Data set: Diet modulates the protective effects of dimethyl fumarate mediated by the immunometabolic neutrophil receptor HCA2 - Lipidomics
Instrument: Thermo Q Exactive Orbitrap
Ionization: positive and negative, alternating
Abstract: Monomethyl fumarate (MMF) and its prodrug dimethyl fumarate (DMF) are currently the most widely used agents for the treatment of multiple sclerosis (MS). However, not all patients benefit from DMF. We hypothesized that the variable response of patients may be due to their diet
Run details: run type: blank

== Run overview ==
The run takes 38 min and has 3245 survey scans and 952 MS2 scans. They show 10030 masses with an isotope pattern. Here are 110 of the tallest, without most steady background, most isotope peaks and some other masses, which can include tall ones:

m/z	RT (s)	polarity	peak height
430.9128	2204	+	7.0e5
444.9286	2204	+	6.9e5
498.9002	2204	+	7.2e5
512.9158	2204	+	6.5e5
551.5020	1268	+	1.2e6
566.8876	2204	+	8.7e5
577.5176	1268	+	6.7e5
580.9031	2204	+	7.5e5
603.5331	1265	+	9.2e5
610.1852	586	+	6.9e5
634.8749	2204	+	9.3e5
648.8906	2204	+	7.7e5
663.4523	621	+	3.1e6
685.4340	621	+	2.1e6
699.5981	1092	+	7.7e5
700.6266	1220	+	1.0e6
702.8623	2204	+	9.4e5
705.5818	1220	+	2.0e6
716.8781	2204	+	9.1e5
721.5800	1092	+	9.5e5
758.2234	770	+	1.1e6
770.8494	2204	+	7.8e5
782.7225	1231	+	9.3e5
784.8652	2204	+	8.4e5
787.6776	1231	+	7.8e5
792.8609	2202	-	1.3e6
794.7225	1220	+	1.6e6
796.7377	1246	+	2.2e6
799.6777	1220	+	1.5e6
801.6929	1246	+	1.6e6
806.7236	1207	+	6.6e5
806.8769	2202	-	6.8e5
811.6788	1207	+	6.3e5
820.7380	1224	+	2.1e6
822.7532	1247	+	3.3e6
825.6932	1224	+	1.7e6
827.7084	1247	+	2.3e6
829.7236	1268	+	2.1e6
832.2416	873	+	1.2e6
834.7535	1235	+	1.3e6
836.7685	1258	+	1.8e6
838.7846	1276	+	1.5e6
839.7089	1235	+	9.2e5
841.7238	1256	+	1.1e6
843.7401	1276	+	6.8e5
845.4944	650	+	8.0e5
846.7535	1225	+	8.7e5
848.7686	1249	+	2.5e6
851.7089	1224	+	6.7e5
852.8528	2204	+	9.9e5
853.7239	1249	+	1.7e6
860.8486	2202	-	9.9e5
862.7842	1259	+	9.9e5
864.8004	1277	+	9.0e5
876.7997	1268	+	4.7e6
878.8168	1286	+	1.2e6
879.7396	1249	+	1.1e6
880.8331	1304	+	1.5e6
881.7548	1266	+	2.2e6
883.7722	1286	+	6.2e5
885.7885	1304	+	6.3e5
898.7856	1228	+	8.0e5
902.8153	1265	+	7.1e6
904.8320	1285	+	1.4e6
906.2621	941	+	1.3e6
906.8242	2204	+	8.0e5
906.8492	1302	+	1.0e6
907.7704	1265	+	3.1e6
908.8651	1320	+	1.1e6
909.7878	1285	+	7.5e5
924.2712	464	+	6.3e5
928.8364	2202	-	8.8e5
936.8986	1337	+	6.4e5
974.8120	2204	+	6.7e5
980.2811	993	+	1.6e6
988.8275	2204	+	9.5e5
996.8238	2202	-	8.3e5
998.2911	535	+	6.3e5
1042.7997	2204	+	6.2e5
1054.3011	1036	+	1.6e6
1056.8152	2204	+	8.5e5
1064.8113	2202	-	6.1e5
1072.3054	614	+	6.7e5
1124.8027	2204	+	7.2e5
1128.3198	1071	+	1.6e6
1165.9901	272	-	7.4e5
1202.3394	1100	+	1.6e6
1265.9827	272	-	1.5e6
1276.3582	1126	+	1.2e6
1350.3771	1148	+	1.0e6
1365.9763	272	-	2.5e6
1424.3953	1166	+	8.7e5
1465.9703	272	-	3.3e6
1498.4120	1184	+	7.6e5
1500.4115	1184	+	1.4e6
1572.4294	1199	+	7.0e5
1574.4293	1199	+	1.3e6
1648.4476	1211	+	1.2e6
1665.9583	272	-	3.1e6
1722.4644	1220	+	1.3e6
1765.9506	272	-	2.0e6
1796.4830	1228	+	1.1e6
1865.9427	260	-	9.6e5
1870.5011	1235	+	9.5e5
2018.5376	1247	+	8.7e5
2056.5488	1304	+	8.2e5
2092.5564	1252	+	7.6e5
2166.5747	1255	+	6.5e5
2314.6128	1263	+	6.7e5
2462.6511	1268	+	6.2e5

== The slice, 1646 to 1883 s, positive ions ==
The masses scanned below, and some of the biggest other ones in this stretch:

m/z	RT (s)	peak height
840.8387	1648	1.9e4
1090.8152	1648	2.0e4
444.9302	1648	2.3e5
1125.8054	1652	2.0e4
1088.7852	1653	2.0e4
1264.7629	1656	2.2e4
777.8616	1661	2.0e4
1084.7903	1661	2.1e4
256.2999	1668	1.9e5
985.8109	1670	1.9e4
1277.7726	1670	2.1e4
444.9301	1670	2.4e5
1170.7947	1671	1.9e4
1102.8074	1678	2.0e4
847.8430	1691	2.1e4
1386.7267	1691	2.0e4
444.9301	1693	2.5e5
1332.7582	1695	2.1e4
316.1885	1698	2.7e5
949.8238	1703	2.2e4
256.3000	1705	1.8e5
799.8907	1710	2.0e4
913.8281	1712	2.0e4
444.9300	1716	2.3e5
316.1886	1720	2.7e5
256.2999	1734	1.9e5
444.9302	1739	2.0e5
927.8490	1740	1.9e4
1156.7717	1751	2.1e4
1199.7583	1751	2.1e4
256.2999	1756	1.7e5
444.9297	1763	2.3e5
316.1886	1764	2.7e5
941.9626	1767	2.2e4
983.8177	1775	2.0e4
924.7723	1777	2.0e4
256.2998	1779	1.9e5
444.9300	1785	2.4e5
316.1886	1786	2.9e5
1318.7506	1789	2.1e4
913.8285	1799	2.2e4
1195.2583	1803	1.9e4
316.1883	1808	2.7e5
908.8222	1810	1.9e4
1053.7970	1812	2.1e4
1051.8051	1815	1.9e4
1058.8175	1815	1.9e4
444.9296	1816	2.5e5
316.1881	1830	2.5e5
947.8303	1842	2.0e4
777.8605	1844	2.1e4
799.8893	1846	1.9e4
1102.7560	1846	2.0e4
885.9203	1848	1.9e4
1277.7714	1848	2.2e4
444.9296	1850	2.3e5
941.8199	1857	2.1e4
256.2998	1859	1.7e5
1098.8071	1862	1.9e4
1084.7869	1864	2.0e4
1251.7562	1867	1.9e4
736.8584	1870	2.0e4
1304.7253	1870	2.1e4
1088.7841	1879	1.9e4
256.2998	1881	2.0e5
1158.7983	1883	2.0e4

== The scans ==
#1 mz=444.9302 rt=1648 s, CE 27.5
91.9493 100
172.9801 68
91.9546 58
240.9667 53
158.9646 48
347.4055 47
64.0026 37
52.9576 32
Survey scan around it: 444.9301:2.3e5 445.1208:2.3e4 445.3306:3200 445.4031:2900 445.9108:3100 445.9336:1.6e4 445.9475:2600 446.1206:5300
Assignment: Reads as inorganic or metal-containing ion.

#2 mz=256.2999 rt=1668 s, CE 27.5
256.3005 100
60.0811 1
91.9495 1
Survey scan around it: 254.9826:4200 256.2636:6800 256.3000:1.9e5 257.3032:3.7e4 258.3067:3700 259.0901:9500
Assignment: Likely Trimethyltetradecylammonium, CCCCCCCCCCCCCC[N+](C)(C)C or a close isomer (C17H38N, [M]+).
Peaks:
- 256.3005 C17H38N+ precursor
- 60.0811 C3H10N+ (loss of C14H28)
Possible structures for C17H38N [M]+ (probability):
- Trimethyltetradecylammonium, CCCCCCCCCCCCCC[N+](C)(C)C: 0.46
- something else: 0.54

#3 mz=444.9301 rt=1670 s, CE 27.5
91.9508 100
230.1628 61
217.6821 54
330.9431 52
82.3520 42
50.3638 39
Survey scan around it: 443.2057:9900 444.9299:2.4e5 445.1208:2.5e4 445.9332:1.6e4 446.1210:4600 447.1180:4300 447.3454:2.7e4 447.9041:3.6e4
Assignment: Reads as inorganic or metal-containing ion. A better scan would help confirm this.

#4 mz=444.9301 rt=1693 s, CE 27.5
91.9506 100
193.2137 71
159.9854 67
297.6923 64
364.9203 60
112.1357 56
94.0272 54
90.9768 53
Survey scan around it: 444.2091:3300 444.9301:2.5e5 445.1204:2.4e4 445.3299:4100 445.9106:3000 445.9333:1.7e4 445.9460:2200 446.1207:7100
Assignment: Reads as inorganic or metal-containing ion.

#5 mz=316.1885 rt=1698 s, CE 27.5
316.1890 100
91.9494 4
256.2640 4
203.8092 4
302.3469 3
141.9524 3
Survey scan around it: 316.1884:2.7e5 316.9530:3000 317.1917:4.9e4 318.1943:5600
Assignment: Ion formula probably C17H27NNaO3+. A better scan would help confirm this.

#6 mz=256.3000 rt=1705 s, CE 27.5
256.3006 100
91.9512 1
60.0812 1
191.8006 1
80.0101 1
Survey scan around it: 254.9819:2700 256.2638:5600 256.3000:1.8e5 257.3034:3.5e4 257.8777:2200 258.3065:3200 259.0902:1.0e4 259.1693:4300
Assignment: Ion formula probably C17H38N+.

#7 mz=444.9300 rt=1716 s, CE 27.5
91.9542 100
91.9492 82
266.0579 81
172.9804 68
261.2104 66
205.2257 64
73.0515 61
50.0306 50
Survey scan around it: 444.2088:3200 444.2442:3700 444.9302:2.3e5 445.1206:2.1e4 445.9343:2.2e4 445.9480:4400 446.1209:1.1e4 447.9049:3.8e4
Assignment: Reads as inorganic or metal-containing ion. A better scan would help confirm this.

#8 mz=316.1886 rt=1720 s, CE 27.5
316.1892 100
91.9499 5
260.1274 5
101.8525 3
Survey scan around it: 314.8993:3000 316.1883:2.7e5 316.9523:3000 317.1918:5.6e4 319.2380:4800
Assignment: Ion formula probably C17H27NNaO3+. A better scan would help confirm this.

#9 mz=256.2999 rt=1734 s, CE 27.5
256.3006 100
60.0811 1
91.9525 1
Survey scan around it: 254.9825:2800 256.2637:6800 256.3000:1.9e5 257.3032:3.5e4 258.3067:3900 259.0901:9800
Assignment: Likely Trimethyltetradecylammonium, CCCCCCCCCCCCCC[N+](C)(C)C or a close isomer (C17H38N, [M]+).
Peaks:
- 256.3006 C17H38N+ precursor
- 60.0811 C3H10N+ (loss of C14H28)
Possible structures for C17H38N [M]+ (probability):
- Trimethyltetradecylammonium, CCCCCCCCCCCCCC[N+](C)(C)C: 0.46
- something else: 0.54

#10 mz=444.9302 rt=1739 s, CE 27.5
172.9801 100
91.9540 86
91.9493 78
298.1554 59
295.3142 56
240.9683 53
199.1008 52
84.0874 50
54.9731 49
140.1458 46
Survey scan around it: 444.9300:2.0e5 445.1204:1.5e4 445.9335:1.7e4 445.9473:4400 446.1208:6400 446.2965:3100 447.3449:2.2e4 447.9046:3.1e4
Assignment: Reads as inorganic or metal-containing ion. A better scan would help confirm this.

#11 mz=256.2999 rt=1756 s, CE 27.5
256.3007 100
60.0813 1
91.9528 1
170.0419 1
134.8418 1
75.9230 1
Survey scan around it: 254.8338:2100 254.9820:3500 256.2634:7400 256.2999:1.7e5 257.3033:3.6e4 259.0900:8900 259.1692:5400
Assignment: Ion formula C17H38N+; adduct and structure open.

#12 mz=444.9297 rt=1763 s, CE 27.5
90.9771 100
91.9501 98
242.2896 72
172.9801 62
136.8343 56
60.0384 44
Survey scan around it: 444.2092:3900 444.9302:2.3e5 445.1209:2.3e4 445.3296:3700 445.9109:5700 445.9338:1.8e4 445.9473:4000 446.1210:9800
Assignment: Reads as inorganic or metal-containing ion.

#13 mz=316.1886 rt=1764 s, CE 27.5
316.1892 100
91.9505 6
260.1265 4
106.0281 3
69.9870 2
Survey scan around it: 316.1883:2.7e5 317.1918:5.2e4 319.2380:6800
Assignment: Ion formula probably C17H27NNaO3+. A better scan would help confirm this.

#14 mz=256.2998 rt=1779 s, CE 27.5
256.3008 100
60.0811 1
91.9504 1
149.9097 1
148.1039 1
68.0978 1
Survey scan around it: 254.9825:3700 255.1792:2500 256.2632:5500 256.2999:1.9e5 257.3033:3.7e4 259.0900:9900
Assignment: Ion formula C17H38N+; adduct and structure open.

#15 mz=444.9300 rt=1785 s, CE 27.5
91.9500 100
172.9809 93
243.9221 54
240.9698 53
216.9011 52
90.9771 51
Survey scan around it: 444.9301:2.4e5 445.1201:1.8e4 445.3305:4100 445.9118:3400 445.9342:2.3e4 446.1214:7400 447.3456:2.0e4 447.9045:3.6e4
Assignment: Reads as inorganic or metal-containing ion.

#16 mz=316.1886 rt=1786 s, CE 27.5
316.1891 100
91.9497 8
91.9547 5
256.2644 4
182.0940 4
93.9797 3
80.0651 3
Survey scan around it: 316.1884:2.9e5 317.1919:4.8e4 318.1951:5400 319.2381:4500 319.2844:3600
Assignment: Ion formula probably C17H27NNaO3+. A better scan would help confirm this.

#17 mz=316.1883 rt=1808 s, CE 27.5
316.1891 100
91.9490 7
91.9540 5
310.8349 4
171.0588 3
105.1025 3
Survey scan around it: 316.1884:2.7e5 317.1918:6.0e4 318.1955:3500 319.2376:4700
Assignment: Ion formula probably C17H27NNaO3+. A better scan would help confirm this.

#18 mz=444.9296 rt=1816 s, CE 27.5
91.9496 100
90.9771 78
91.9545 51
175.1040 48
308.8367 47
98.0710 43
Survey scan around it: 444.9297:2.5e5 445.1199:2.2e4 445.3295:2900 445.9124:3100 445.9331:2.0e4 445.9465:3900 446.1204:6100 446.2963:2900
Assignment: Reads as inorganic or metal-containing ion.

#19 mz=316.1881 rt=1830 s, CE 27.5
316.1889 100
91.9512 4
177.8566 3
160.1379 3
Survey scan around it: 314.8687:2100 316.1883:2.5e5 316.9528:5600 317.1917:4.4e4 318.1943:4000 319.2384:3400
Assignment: Ion formula probably C17H27NNaO3+. A better scan would help confirm this.

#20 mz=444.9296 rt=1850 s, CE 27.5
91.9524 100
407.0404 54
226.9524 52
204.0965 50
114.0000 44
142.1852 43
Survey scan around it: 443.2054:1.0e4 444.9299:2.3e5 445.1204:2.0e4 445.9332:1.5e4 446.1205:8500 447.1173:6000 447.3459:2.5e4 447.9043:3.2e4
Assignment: Reads as inorganic or metal-containing ion. A better scan would help confirm this.

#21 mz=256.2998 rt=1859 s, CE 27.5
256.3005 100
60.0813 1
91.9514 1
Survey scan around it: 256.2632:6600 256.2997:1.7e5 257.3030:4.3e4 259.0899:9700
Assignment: Likely Trimethyltetradecylammonium, CCCCCCCCCCCCCC[N+](C)(C)C or a close isomer (C17H38N, [M]+).
Peaks:
- 256.3005 C17H38N+ precursor
- 60.0813 C3H10N+ (loss of C14H28)
Possible structures for C17H38N [M]+ (probability):
- Trimethyltetradecylammonium, CCCCCCCCCCCCCC[N+](C)(C)C: 0.46
- something else: 0.54

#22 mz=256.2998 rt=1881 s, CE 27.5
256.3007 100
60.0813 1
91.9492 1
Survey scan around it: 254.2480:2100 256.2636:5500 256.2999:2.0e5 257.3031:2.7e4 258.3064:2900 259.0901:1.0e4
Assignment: Likely Trimethyltetradecylammonium, CCCCCCCCCCCCCC[N+](C)(C)C or a close isomer (C17H38N, [M]+).
Peaks:
- 256.3007 C17H38N+ precursor
- 60.0813 C3H10N+ (loss of C14H28)
Possible structures for C17H38N [M]+ (probability):
- Trimethyltetradecylammonium, CCCCCCCCCCCCCC[N+](C)(C)C: 0.46
- something else: 0.54

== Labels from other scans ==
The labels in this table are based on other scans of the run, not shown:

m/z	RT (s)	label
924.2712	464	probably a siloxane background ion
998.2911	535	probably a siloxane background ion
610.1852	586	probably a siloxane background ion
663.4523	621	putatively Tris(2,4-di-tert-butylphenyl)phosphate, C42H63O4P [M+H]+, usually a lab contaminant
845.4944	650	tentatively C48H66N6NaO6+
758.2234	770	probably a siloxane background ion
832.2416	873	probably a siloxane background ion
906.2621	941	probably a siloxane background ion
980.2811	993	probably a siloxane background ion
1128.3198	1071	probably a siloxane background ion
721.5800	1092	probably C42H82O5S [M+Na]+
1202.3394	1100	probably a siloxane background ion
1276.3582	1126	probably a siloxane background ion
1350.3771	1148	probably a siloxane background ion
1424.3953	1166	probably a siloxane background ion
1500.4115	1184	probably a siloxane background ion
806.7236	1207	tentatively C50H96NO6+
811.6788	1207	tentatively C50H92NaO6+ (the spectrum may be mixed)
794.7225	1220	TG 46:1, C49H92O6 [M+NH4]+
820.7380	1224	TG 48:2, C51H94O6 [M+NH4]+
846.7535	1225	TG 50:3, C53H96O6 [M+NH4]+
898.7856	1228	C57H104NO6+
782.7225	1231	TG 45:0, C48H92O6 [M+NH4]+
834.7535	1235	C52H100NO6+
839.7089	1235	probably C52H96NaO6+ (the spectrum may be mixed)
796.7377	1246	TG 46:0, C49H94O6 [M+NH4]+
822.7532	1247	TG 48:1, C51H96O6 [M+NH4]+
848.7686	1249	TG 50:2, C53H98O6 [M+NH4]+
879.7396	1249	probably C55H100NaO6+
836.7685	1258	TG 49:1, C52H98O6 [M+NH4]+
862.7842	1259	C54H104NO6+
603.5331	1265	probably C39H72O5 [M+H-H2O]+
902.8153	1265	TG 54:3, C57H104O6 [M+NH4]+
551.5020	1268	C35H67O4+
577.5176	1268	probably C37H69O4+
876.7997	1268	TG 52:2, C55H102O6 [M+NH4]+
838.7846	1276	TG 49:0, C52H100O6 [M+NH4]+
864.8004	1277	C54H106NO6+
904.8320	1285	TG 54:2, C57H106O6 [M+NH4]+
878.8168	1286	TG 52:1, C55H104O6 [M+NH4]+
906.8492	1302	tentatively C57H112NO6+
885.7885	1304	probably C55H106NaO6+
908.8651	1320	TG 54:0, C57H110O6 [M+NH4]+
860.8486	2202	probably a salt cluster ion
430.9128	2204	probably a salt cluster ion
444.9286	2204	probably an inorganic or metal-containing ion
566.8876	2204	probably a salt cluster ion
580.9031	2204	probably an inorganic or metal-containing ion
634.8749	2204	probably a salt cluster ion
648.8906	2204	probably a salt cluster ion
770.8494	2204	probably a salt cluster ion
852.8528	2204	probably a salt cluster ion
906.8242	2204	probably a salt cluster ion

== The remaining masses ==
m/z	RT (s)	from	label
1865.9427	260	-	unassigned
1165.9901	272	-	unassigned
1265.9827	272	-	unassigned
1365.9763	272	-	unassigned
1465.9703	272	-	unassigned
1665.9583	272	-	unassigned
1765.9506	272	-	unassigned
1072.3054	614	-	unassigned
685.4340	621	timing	probably [M+Na]+ of the molecule that gives 663.4523 (putatively Tris(2,4-di-tert-butylphenyl)phosphate), usually a lab contaminant
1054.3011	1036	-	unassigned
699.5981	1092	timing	probably [M+H]+ of the molecule that gives 721.5800 (C42H82O5S)
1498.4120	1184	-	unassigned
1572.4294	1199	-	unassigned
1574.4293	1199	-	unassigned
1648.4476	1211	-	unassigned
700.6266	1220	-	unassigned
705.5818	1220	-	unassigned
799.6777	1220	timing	probably [M+Na]+ of the molecule that gives 794.7225 (TG 46:1)
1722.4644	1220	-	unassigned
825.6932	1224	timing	probably [M+Na]+ of the molecule that gives 820.7380 (TG 48:2)
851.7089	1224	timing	probably [M+Na]+ of the molecule that gives 846.7535 (TG 50:3)
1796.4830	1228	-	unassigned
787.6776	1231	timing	probably [M+Na]+ of the molecule that gives 782.7225 (TG 45:0)
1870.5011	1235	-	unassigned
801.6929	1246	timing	probably [M+Na]+ of the molecule that gives 796.7377 (TG 46:0)
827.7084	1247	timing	probably [M+Na]+ of the molecule that gives 822.7532 (TG 48:1)
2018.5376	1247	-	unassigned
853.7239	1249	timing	probably [M+Na]+ of the molecule that gives 848.7686 (TG 50:2)
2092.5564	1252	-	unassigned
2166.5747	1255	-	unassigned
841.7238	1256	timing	probably [M+Na]+ of the molecule that gives 836.7685 (TG 49:1)
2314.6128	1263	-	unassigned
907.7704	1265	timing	probably [M+Na]+ of the molecule that gives 902.8153 (TG 54:3)
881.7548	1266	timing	probably [M+Na]+ of the molecule that gives 876.7997 (TG 52:2)
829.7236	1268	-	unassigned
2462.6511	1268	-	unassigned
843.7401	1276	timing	probably [M+Na]+ of the molecule that gives 838.7846 (TG 49:0)
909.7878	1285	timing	probably [M+Na]+ of the molecule that gives 904.8320 (TG 54:2)
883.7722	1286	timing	probably [M+Na]+ of the molecule that gives 878.8168 (TG 52:1)
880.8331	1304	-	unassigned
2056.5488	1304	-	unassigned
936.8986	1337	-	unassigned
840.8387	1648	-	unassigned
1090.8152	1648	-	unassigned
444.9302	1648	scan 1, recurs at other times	probably an inorganic or metal-containing ion (perhaps background, or a peak's tail)
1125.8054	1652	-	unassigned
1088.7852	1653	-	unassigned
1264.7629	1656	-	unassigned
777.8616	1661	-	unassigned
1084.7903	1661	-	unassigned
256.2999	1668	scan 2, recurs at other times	likely Trimethyltetradecylammonium or an isomer, C17H38N [M]+, usually a lab contaminant (perhaps background, or a peak's tail)
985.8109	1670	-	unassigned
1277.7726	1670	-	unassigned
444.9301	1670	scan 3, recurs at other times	probably an inorganic or metal-containing ion (perhaps background, or a peak's tail)
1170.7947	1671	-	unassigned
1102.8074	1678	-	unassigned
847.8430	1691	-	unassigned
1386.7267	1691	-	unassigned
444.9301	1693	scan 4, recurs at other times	probably an inorganic or metal-containing ion (perhaps background, or a peak's tail)
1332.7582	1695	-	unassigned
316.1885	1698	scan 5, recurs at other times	tentatively C17H27NNaO3+ (perhaps background, or a peak's tail)
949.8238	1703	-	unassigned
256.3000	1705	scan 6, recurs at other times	tentatively C17H38N+ (perhaps background, or a peak's tail)
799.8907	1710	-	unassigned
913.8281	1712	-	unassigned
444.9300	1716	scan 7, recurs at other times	probably an inorganic or metal-containing ion (perhaps background, or a peak's tail)
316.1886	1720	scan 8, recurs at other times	tentatively C17H27NNaO3+ (perhaps background, or a peak's tail)
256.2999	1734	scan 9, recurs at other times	likely Trimethyltetradecylammonium or an isomer, C17H38N [M]+, usually a lab contaminant (perhaps background, or a peak's tail)
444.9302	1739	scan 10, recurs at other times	probably an inorganic or metal-containing ion (perhaps background, or a peak's tail)
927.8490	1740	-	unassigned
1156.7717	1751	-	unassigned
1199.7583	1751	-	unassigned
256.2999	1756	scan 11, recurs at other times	probably C17H38N+ (perhaps background, or a peak's tail)
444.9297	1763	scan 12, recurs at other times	probably an inorganic or metal-containing ion (perhaps background, or a peak's tail)
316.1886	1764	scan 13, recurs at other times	tentatively C17H27NNaO3+ (perhaps background, or a peak's tail)
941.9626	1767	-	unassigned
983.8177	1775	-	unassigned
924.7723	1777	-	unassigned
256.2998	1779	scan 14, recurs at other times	probably C17H38N+ (perhaps background, or a peak's tail)
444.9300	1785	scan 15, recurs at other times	probably an inorganic or metal-containing ion (perhaps background, or a peak's tail)
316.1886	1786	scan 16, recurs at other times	tentatively C17H27NNaO3+ (perhaps background, or a peak's tail)
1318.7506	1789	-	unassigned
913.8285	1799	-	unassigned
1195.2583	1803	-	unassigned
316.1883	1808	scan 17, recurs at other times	tentatively C17H27NNaO3+ (perhaps background, or a peak's tail)
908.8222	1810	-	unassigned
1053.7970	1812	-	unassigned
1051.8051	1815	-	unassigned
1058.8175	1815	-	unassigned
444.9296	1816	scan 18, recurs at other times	probably an inorganic or metal-containing ion (perhaps background, or a peak's tail)
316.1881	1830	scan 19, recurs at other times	tentatively C17H27NNaO3+ (perhaps background, or a peak's tail)
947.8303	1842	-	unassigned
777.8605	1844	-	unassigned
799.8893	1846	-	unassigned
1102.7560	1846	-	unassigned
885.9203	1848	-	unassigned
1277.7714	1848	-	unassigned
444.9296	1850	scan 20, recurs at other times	probably an inorganic or metal-containing ion (perhaps background, or a peak's tail)
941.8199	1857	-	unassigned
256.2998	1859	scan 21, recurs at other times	likely Trimethyltetradecylammonium or an isomer, C17H38N [M]+, usually a lab contaminant (perhaps background, or a peak's tail)
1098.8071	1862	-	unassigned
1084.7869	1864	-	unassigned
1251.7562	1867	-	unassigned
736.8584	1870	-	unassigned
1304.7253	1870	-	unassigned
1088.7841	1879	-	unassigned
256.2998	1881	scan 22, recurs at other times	likely Trimethyltetradecylammonium or an isomer, C17H38N [M]+, usually a lab contaminant (perhaps background, or a peak's tail)
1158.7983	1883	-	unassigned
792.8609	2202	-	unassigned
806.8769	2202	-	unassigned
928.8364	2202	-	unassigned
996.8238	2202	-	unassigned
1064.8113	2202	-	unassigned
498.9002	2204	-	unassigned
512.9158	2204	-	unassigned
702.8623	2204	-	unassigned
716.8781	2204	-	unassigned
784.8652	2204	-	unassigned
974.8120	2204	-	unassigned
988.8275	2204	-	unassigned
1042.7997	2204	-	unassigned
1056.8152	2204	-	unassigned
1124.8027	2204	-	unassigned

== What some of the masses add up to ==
- At 621 s, 2 masses probably come from one molecule, putatively Tris(2,4-di-tert-butylphenyl)phosphate (C42H63O4P), usually a lab contaminant: 663.4523 [M+H]+ and 685.4340 [M+Na]+.
- At 1092 s, 2 masses probably come from one molecule, C42H82O5S: 721.5800 [M+Na]+ and 699.5981 [M+H]+.
- At 1220 s, 2 masses probably come from one molecule, TG 46:1 (C49H92O6): 794.7225 [M+NH4]+ and 799.6777 [M+Na]+.
- At 1224 s, 2 masses probably come from one molecule, TG 48:2 (C51H94O6): 820.7380 [M+NH4]+ and 825.6932 [M+Na]+.
- At 1225 s, 2 masses probably come from one molecule, TG 50:3 (C53H96O6): 846.7535 [M+NH4]+ and 851.7089 [M+Na]+.
- At 1231 s, 2 masses probably come from one molecule, TG 45:0 (C48H92O6): 782.7225 [M+NH4]+ and 787.6776 [M+Na]+.
- At 1246 s, 2 masses probably come from one molecule, TG 46:0 (C49H94O6): 796.7377 [M+NH4]+ and 801.6929 [M+Na]+.
- At 1247 s, 2 masses probably come from one molecule, TG 48:1 (C51H96O6): 822.7532 [M+NH4]+ and 827.7084 [M+Na]+.
- At 1249 s, 2 masses probably come from one molecule, TG 50:2 (C53H98O6): 848.7686 [M+NH4]+ and 853.7239 [M+Na]+.
- At 1258 s, 2 masses probably come from one molecule, TG 49:1 (C52H98O6): 836.7685 [M+NH4]+ and 841.7238 [M+Na]+.
- At 1265 s, 2 masses probably come from one molecule, TG 54:3 (C57H104O6): 902.8153 [M+NH4]+ and 907.7704 [M+Na]+.
- At 1268 s, 2 masses probably come from one molecule, TG 52:2 (C55H102O6): 876.7997 [M+NH4]+ and 881.7548 [M+Na]+.
- At 1276 s, 2 masses probably come from one molecule, TG 49:0 (C52H100O6): 838.7846 [M+NH4]+ and 843.7401 [M+Na]+.
- At 1285 s, 2 masses probably come from one molecule, TG 54:2 (C57H106O6): 904.8320 [M+NH4]+ and 909.7878 [M+Na]+.
- At 1286 s, 2 masses probably come from one molecule, TG 52:1 (C55H104O6): 878.8168 [M+NH4]+ and 883.7722 [M+Na]+.